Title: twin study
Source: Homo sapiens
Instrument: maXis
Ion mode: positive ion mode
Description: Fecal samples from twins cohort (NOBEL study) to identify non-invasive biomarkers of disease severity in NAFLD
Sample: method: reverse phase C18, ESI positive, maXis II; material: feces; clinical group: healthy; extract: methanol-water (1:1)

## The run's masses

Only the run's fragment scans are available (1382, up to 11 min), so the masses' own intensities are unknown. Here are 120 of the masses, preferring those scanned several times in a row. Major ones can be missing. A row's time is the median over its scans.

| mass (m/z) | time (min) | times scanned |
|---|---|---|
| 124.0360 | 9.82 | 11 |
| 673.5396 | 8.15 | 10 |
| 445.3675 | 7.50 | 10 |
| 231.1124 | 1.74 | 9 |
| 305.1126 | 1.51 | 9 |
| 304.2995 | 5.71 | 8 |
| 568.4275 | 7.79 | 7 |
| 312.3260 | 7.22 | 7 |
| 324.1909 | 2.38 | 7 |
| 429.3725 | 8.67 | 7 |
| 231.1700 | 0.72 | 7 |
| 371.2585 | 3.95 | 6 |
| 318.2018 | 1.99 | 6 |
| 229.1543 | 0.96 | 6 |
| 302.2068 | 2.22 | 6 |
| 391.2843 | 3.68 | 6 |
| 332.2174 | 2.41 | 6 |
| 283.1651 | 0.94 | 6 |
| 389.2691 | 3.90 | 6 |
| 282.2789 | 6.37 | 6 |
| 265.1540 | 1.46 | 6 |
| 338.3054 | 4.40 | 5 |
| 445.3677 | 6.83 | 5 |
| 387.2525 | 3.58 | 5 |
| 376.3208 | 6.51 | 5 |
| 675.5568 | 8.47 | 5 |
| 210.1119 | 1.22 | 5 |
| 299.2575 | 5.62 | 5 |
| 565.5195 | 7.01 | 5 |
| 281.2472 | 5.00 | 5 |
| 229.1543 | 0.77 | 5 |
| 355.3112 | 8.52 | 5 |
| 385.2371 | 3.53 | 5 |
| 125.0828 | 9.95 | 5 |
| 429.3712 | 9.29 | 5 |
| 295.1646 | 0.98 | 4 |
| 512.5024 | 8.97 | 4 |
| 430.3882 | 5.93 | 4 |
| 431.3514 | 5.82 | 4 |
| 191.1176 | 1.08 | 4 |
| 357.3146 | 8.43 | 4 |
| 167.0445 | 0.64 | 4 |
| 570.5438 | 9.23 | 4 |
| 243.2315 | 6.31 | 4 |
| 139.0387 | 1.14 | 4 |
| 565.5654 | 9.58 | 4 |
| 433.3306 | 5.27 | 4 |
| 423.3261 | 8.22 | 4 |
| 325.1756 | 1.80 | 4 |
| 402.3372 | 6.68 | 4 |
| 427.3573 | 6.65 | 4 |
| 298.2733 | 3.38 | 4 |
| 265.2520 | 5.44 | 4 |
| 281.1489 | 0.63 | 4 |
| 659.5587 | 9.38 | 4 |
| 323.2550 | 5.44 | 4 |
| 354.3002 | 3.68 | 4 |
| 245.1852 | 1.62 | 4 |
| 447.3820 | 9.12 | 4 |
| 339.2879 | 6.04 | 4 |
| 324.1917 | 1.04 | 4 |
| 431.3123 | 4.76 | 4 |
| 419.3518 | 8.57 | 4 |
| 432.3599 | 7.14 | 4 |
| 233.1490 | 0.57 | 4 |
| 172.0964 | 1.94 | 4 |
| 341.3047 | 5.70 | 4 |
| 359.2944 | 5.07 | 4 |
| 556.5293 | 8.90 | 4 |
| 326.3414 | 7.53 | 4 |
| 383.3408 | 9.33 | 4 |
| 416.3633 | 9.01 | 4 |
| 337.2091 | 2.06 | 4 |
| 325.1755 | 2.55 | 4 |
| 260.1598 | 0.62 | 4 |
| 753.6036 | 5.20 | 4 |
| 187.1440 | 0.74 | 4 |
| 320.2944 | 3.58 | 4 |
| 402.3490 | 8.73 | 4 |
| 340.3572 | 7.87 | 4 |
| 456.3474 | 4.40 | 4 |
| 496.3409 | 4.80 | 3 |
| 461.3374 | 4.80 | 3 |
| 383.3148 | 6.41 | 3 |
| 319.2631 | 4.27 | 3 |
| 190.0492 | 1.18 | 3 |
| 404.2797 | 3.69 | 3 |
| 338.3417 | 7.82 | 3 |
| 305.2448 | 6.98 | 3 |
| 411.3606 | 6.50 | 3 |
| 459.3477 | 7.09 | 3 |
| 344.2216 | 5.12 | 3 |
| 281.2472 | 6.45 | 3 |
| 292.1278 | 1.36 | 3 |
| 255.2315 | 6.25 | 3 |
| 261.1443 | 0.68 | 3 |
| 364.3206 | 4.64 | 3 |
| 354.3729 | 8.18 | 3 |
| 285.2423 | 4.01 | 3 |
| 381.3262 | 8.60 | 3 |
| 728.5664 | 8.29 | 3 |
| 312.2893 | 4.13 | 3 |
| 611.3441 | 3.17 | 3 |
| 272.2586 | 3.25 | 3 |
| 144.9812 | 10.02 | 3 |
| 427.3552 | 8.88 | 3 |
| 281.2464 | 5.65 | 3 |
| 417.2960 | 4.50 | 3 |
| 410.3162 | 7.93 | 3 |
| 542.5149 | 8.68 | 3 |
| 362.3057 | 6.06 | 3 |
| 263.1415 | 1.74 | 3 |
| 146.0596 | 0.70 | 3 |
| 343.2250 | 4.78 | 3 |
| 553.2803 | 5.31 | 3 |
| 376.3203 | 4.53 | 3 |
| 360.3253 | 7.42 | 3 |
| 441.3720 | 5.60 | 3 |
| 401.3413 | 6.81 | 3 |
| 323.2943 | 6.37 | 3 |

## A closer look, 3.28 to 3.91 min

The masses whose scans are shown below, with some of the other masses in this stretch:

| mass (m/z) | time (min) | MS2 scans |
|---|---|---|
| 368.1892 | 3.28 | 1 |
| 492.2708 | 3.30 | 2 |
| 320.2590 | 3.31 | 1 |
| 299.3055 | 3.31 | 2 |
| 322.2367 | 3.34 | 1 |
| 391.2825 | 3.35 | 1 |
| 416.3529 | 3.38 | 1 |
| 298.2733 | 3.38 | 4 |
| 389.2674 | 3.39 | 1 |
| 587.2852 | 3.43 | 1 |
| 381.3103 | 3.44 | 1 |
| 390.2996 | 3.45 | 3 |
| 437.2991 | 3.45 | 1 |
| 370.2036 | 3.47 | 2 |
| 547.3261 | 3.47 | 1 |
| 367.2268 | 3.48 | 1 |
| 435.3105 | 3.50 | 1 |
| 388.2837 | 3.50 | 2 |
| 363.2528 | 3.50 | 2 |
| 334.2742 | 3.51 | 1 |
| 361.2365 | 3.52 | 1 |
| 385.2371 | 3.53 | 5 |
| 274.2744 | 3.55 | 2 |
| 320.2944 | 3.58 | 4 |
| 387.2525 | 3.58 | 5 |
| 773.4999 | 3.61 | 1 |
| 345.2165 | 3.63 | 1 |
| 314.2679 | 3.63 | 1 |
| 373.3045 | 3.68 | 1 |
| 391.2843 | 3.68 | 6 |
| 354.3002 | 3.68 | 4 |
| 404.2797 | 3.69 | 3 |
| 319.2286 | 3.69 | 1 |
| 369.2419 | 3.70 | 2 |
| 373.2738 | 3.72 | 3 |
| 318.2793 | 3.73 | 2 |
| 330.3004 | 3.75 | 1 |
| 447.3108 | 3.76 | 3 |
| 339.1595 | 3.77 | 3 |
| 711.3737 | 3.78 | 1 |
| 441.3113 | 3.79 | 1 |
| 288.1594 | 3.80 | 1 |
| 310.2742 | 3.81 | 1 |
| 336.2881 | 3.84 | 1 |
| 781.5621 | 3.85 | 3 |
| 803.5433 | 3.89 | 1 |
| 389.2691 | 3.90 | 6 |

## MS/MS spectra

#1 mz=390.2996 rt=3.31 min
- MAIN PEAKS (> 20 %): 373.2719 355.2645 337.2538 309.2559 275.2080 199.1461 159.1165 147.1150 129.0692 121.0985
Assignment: Composition C24H40NO3+; not identified further. Much of the strong signal is not assigned to this ion.

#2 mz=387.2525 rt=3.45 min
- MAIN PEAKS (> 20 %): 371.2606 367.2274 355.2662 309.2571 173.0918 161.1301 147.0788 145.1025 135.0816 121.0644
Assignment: Ion formula probably C24H35O4+. This scan alone may not settle the call.

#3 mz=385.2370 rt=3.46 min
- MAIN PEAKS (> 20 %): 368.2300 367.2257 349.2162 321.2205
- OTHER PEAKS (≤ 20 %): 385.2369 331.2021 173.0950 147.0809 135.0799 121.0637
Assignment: Likely formula C24H32O4 ([M+H]+, ion C24H33O4+). Confidence 0.94.
Possible structures for C24H32O4 [M+H]+ (probability):
- 0.29 CC(CCC(=O)O)C1CCC2C3CCC4=CC(=O)C=CC4(C)C3CC(=O)C12C
- 0.07 CC12C=CC(=O)C=C1CCC1C2CCC2(C)C1C1CCC1C2(O)CCC(=O)O
- 0.64 other
Annotated peaks:
- 121.0637 C8H9O+
- 135.0799 C9H11O+
- 147.0809 C10H11O+
- 173.0950 C12H13O+
- 321.2205 C23H29O+ (CH2O2 + H2O lost)
- 349.2162 C24H29O2+ (2 H2O lost)
- 367.2257 C24H31O3+ (H2O lost)
- 385.2369 C24H33O4+ (precursor)

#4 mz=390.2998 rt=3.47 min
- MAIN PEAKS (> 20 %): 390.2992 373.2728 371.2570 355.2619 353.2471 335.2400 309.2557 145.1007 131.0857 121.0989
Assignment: Composition C24H40NO3+; not identified further. Confidence 0.99. Class: Steroids and steroid derivatives.
Annotated peaks:
- 131.0857 C10H11+
- 145.1007 C11H13+
- 309.2557 C23H33+
- 355.2619 C24H35O2+ (H2O + NH3 lost)
- 373.2728 C24H37O3+ (NH3 lost)
- 390.2992 C24H40NO3+ (precursor)

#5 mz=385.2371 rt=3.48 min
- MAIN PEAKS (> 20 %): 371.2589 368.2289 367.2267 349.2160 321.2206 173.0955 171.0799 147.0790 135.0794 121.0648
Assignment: Likely formula C24H32O4 ([M+H]+, ion C24H33O4+). Confidence 0.92.
Possible structures for C24H32O4 [M+H]+ (probability):
- 0.29 CC(CCC(=O)O)C1CCC2C3CCC4=CC(=O)C=CC4(C)C3CC(=O)C12C
- 0.07 CC12C=CC(=O)C=C1CCC1C2CCC2(C)C1C1CCC1C2(O)CCC(=O)O
- 0.64 other
Annotated peaks:
- 121.0648 C8H9O+
- 135.0794 C9H11O+
- 147.0790 C10H11O+
- 171.0799 C12H11O+
- 173.0955 C12H13O+
- 321.2206 C23H29O+ (CH2O2 + H2O lost)
- 349.2160 C24H29O2+ (2 H2O lost)
- 367.2267 C24H31O3+ (H2O lost)

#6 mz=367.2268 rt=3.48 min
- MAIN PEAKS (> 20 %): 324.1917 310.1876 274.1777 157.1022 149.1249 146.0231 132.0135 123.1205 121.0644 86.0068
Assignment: Ion formula probably C24H31O3+. This scan alone may not settle the call. Much of the strong signal is not assigned to this ion.

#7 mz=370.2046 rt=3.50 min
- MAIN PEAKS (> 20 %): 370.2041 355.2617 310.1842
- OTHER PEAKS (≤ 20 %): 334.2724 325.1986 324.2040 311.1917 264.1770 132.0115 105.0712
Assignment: Ion formula probably C19H32NO4S+. This scan alone may not settle the call.

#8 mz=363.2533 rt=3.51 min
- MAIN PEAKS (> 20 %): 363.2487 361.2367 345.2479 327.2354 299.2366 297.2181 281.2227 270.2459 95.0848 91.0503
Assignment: Composition C22H35O4+; not identified further.

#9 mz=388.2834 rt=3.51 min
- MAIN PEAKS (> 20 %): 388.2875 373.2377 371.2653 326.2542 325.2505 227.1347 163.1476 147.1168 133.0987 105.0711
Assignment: Ion formula probably C24H38NO3+. Much of the strong signal is not assigned to this ion.

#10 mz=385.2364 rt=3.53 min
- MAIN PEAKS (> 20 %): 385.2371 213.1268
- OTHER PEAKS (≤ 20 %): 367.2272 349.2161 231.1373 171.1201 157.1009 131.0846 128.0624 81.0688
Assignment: Composition C24H33O4+; not identified further. Confidence 0.96.
Annotated peaks:
- 81.0688 C6H9+
- 128.0624 C10H8+•
- 131.0846 C10H11+
- 157.1009 C12H13+
- 213.1268 C15H17O+ (C9H16O3 lost)
- 231.1373 C15H19O2+ (C9H14O2 lost)
- 349.2161 C24H29O2+ (2 H2O lost)
- 367.2272 C24H31O3+ (H2O lost)
- 385.2371 C24H33O4+ (precursor)

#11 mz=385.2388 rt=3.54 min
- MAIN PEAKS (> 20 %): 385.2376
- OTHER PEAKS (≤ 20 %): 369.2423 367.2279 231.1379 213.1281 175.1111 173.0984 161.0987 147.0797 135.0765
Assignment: Composition C24H33O4+; not identified further. This scan alone may not settle the call.

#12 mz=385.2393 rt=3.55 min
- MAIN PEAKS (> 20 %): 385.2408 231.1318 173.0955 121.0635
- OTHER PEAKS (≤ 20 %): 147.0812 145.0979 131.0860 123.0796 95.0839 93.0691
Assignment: Small ions: 131.0860 C10H11+, 93.0691 C7H9+.

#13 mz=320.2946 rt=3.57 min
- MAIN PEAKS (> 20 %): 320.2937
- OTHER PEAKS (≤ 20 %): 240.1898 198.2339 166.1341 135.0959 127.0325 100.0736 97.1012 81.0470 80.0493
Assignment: Ion formula probably C21H38NO+.

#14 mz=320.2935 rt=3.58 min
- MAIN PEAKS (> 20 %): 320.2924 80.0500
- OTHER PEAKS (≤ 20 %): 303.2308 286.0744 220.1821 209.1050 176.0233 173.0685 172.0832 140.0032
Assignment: Ion formula probably C21H38NO+. This scan alone may not settle the call.

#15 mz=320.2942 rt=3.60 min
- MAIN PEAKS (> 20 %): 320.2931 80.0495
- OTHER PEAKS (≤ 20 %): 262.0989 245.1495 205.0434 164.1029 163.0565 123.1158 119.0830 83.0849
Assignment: Ion formula probably C21H38NO+. Confidence 0.83.
Annotated peaks:
- 80.0495 C5H6N+
- 83.0849 C6H11+
- 123.1158 C9H15+ (C12H23NO lost)
- 320.2931 C21H38NO+ (precursor)

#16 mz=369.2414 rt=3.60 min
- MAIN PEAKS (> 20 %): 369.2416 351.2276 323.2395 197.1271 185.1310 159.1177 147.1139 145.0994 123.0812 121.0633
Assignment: Ion formula probably C24H33O3+. This scan alone may not settle the call.

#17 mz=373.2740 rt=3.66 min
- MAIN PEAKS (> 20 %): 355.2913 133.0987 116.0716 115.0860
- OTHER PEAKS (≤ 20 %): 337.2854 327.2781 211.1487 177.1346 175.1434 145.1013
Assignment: Composition C24H37O3+; not identified further. This scan alone may not settle the call. Much of the strong signal is not assigned to this ion.

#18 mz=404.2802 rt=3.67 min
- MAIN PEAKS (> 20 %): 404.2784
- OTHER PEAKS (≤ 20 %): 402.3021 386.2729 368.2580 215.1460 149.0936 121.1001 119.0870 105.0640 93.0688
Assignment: Ion formula probably C24H38NO4+.

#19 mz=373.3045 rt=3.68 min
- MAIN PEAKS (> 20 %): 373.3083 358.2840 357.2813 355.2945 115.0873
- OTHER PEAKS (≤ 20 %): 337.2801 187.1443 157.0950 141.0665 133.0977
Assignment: Likely formula C20H40N2O4 ([M+H]+, ion C20H41N2O4+). Confidence 0.78.
Annotated peaks:
- 115.0873 C5H11N2O+
- 133.0977 C5H13N2O2+
- 141.0665 C6H9N2O2+
- 187.1443 C9H19N2O2+ (C11H22O2 lost)
- 355.2945 C20H39N2O3+ (H2O lost)
- 373.3083 C20H41N2O4+ (precursor)

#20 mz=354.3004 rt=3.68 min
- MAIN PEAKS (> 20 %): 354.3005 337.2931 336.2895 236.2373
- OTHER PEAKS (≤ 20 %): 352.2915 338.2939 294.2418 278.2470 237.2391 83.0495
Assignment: Likely formula C21H39NO3 ([M+H]+, ion C21H40NO3+). Confidence 0.86.
Annotated peaks:
- 236.2373 C16H30N+ (C5H10O3 lost)
- 278.2470 C18H32NO+ (C3H8O2 lost)
- 336.2895 C21H38NO2+ (H2O lost)
- 354.3005 C21H40NO3+ (precursor)

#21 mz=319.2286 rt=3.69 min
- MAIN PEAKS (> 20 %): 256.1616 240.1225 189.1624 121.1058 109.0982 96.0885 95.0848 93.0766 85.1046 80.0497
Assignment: Small ions: 95.0848 C7H11+, 80.0497 C5H6N+.

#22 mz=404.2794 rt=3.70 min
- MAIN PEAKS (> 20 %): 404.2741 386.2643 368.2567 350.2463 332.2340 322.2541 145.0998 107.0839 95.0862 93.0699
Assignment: Likely formula C24H37NO4 ([M+H]+, ion C24H38NO4+). Confidence 0.90. Class: Steroids and steroid derivatives.
Annotated peaks:
- 93.0699 C7H9+
- 95.0862 C7H11+
- 145.0998 C11H13+
- 322.2541 C23H32N+
- 332.2340 C21H32O3+•
- 350.2463 C24H32NO+ (3 H2O lost)
- 368.2567 C24H34NO2+ (2 H2O lost)
- 404.2741 C24H38NO4+ (precursor)

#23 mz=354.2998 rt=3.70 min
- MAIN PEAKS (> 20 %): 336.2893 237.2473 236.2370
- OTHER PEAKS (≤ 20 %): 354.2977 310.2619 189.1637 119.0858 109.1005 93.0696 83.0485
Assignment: Composition C21H40NO3+; not identified further. Confidence 0.99.
Annotated peaks:
- 83.0485 C5H7O+
- 93.0696 C7H9+
- 109.1005 C8H13+
- 119.0858 C9H11+
- 189.1637 C14H21+
- 236.2370 C16H30N+ (C5H10O3 lost)
- 336.2893 C21H38NO2+ (H2O lost)
- 354.2977 C21H40NO3+ (precursor)

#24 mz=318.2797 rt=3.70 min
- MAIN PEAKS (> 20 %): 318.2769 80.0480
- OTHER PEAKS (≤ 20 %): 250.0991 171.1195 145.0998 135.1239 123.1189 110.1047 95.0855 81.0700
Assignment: Ion formula probably C21H36NO+.

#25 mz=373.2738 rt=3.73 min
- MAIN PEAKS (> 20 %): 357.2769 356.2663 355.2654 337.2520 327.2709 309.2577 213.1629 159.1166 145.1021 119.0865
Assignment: Composition C24H37O3+; not identified further.

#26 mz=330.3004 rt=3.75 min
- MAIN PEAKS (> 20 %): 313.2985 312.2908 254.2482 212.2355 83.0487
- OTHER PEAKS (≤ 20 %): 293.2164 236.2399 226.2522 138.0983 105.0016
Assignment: Composition C19H40NO3+; not identified further. Confidence 0.96.
Annotated peaks:
- 83.0487 C5H7O+
- 212.2355 C14H30N+ (C5H10O3 lost)
- 226.2522 C15H32N+ (C4H8O3 lost)
- 254.2482 C16H32NO+ (C3H8O2 lost)
- 312.2908 C19H38NO2+ (H2O lost)

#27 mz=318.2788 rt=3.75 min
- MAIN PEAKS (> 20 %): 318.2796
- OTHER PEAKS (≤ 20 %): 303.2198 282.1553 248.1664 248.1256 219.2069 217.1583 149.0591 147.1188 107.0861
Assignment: Ion formula probably C21H36NO+.

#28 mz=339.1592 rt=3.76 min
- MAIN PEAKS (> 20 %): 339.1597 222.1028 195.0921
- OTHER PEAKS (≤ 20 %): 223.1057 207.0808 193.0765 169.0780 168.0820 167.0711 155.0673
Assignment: Likely formula C22H18N4 ([M+H]+, ion C22H19N4+). This scan alone may not settle the call. Confidence 0.75.
Possible structures for C22H18N4 [M+H]+ (probability):
- 0.23 2,5-bis(3-indolylmethyl)pyrazine, c1ccc2c(Cc3cnc(Cc4c[nH]c5ccccc45)cn3)c[nH]c2c1
- 0.03 1-(5-indol-1-yl-3,6-dimethylpyrazin-2-yl)indole, Cc1nc(-n2ccc3ccccc32)c(C)nc1-n1ccc2ccccc21
- 0.74 other
Annotated peaks:
- 193.0765 C13H9N2+ (C9H10N2 lost)
- 195.0921 C13H11N2+ (C9H8N2 lost)
- 222.1028 C14H12N3+ (C8H7N lost)
- 339.1597 C22H19N4+ (precursor)

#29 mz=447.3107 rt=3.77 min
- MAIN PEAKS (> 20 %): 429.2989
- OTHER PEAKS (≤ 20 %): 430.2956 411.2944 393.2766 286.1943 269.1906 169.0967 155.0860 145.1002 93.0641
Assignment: Composition C27H43O5+; not identified further. Confidence 0.99. Class: Steroids and steroid derivatives.
Possible structures for C27H42O5 [M+H]+ (probability):
- 0.15 CC1CCC2(OC1)OC1CC3C4CCC5CC(O)CCC5(C)C4C(=O)C(O)C3(C)C1C2C
- 0.08 CC(CCC(=O)O)C1CCC2(C)C3C(=O)CC4C(C)(C)C(O)CCC4(C)C3C(=O)CC12C
- 0.77 other
Annotated peaks:
- 145.1002 C11H13+
- 155.0860 C12H11+
- 269.1906 C19H25O+ (C8H18O4 lost)
- 393.2766 C27H37O2+ (3 H2O lost)
- 429.2989 C27H41O4+ (H2O lost)

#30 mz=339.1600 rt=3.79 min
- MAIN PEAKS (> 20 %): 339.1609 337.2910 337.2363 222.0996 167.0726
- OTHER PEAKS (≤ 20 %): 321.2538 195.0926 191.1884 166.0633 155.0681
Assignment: Composition C22H19N4+; not identified further. This scan alone may not settle the call.

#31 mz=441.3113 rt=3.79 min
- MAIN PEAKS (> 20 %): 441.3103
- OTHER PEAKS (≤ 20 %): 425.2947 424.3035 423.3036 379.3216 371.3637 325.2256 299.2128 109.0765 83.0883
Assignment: Ion formula probably C27H41N2O3+. This scan alone may not settle the call.

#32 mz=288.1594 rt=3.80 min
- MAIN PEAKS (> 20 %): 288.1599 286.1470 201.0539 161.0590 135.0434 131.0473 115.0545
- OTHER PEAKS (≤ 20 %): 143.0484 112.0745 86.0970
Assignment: Likely formula C17H21NO3 ([M+H]+, ion C17H22NO3+). Confidence 0.98. Class: Benzodioxoles.
Possible structures for C17H21NO3 [M+H]+ (probability):
- 0.15 5-(1,3-benzodioxol-5-yl)-1-piperidin-1-ylpent-4-en-1-one, O=C(CCC=Cc1ccc2c(c1)OCO2)N1CCCCC1 (in silico)
- 0.85 other
Annotated peaks:
- 86.0970 C5H12N+
- 112.0745 C6H10NO+ (C11H12O2 lost)
- 115.0545 C9H7+ (C8H15NO3 lost)
- 135.0434 C8H7O2+ (C9H15NO lost)
- 143.0484 C10H7O+ (C7H15NO2 lost)
- 161.0590 C10H9O2+ (C7H13NO lost)
- 201.0539 C12H9O3+ (C5H13N lost)
- 288.1599 C17H22NO3+ (precursor)

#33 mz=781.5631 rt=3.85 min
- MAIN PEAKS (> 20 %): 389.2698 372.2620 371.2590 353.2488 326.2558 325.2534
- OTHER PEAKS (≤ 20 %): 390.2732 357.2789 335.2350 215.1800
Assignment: [M+H]+ of C48H76O8; a weak lead is CC(CCC(=O)O)C1CCC2C3C(O)CC4CC(OC(=O)CCC(C)C5CCC6C7C(O)CC8CC(O)CCC8(C)C7CC(=O)C56C)CCC4(C)C3CCC12C or something close to it. Confidence 0.60.
Possible structures for C48H76O8 [M+H]+ (probability):
- 0.17 CC(CCC(=O)O)C1CCC2C3C(O)CC4CC(OC(=O)CCC(C)C5CCC6C7C(O)CC8CC(O)CCC8(C)C7CC(=O)C56C)CCC4(C)C3CCC12C
- 0.83 other
Annotated peaks:
- 215.1800 C16H23+
- 325.2534 C23H33O+
- 335.2350 C24H31O+
- 353.2488 C24H33O2+
- 357.2789 C24H37O2+
- 371.2590 C24H35O3+
- 389.2698 C24H37O4+

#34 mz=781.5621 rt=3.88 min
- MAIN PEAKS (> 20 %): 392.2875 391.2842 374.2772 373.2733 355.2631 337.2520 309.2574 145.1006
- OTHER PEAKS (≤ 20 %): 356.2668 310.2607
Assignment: Composition C48H77O8+; not identified further. Confidence 1.00. Class: Steroids and steroid derivatives.
Annotated peaks:
- 145.1006 C11H13+
- 309.2574 C23H33+
- 337.2520 C24H33O+
- 355.2631 C24H35O2+
- 373.2733 C24H37O3+
- 391.2842 C24H39O4+

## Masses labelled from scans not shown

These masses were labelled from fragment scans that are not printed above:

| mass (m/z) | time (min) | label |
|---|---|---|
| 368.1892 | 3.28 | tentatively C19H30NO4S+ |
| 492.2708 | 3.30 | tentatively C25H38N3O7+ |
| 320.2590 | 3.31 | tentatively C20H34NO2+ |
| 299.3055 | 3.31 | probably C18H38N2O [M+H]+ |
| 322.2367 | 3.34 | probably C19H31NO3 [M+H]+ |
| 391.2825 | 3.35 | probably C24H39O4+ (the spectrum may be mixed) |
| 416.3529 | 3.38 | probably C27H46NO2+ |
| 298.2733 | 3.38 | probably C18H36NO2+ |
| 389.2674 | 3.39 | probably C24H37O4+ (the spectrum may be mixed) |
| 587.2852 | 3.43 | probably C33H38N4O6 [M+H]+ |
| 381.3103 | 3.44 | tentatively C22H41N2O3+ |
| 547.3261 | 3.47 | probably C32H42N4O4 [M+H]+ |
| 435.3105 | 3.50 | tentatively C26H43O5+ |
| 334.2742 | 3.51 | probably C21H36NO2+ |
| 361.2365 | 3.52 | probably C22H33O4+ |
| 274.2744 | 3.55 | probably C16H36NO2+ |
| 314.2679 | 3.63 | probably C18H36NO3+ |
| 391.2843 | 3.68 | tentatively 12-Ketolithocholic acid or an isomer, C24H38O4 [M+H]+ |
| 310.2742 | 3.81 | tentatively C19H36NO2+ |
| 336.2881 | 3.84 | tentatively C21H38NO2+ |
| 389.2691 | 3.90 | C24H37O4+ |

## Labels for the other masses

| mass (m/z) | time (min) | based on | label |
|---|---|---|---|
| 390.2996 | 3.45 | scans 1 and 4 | probably C24H40NO3+ (the spectrum may be mixed) |
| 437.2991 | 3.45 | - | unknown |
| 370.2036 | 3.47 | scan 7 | tentatively C19H32NO4S+ |
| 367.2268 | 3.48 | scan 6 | tentatively C24H31O3+ (the spectrum may be mixed) |
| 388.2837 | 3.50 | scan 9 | tentatively C24H38NO3+ (the spectrum may be mixed) |
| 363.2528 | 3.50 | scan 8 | probably C22H35O4+ |
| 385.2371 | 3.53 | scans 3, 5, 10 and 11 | probably C24H32O4 [M+H]+ |
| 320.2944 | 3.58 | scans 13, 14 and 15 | tentatively C21H38NO+ |
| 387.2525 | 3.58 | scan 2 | tentatively C24H35O4+ |
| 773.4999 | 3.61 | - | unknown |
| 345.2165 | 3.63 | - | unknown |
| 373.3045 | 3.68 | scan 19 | probably C20H40N2O4 [M+H]+ |
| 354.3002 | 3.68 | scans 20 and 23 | probably C21H39NO3 [M+H]+ |
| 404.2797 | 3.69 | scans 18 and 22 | probably C24H37NO4 [M+H]+ |
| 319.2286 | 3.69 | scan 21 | unknown |
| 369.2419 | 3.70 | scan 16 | tentatively C24H33O3+ |
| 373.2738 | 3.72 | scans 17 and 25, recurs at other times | probably C24H37O3+ (the spectrum may be mixed) (perhaps background, or a peak's tail) |
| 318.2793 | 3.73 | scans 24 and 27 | tentatively C21H36NO+ |
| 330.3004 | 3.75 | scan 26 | C19H40NO3+ |
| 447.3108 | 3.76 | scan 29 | C27H43O5+ |
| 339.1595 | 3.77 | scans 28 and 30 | probably C22H18N4 [M+H]+ |
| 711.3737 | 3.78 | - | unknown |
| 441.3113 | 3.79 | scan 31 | tentatively C27H41N2O3+ |
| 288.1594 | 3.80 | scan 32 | probably C17H21NO3 [M+H]+ |
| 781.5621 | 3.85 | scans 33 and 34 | tentatively CC(CCC(=O)O)C1CCC2C3C(O)CC4CC(OC(=O)CCC(C)C5CCC6C7C(O)CC8CC(O)CCC8(C)C7CC(=O)C56C)CCC4(C)C3CCC12C or an isomer, C48H76O8 [M+H]+ |
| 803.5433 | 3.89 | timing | probably [M+Na]+ of the molecule that gives 781.5621 (C48H76O8) |

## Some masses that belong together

- At 3.85 min, 2 masses probably come from one molecule, tentatively CC(CCC(=O)O)C1CCC2C3C(O)CC4CC(OC(=O)CCC(C)C5CCC6C7C(O)CC8CC(O)CCC8(C)C7CC(=O)C56C)CCC4(C)C3CCC12C or an isomer (C48H76O8): 781.5621 [M+H]+ and 803.5433 [M+Na]+.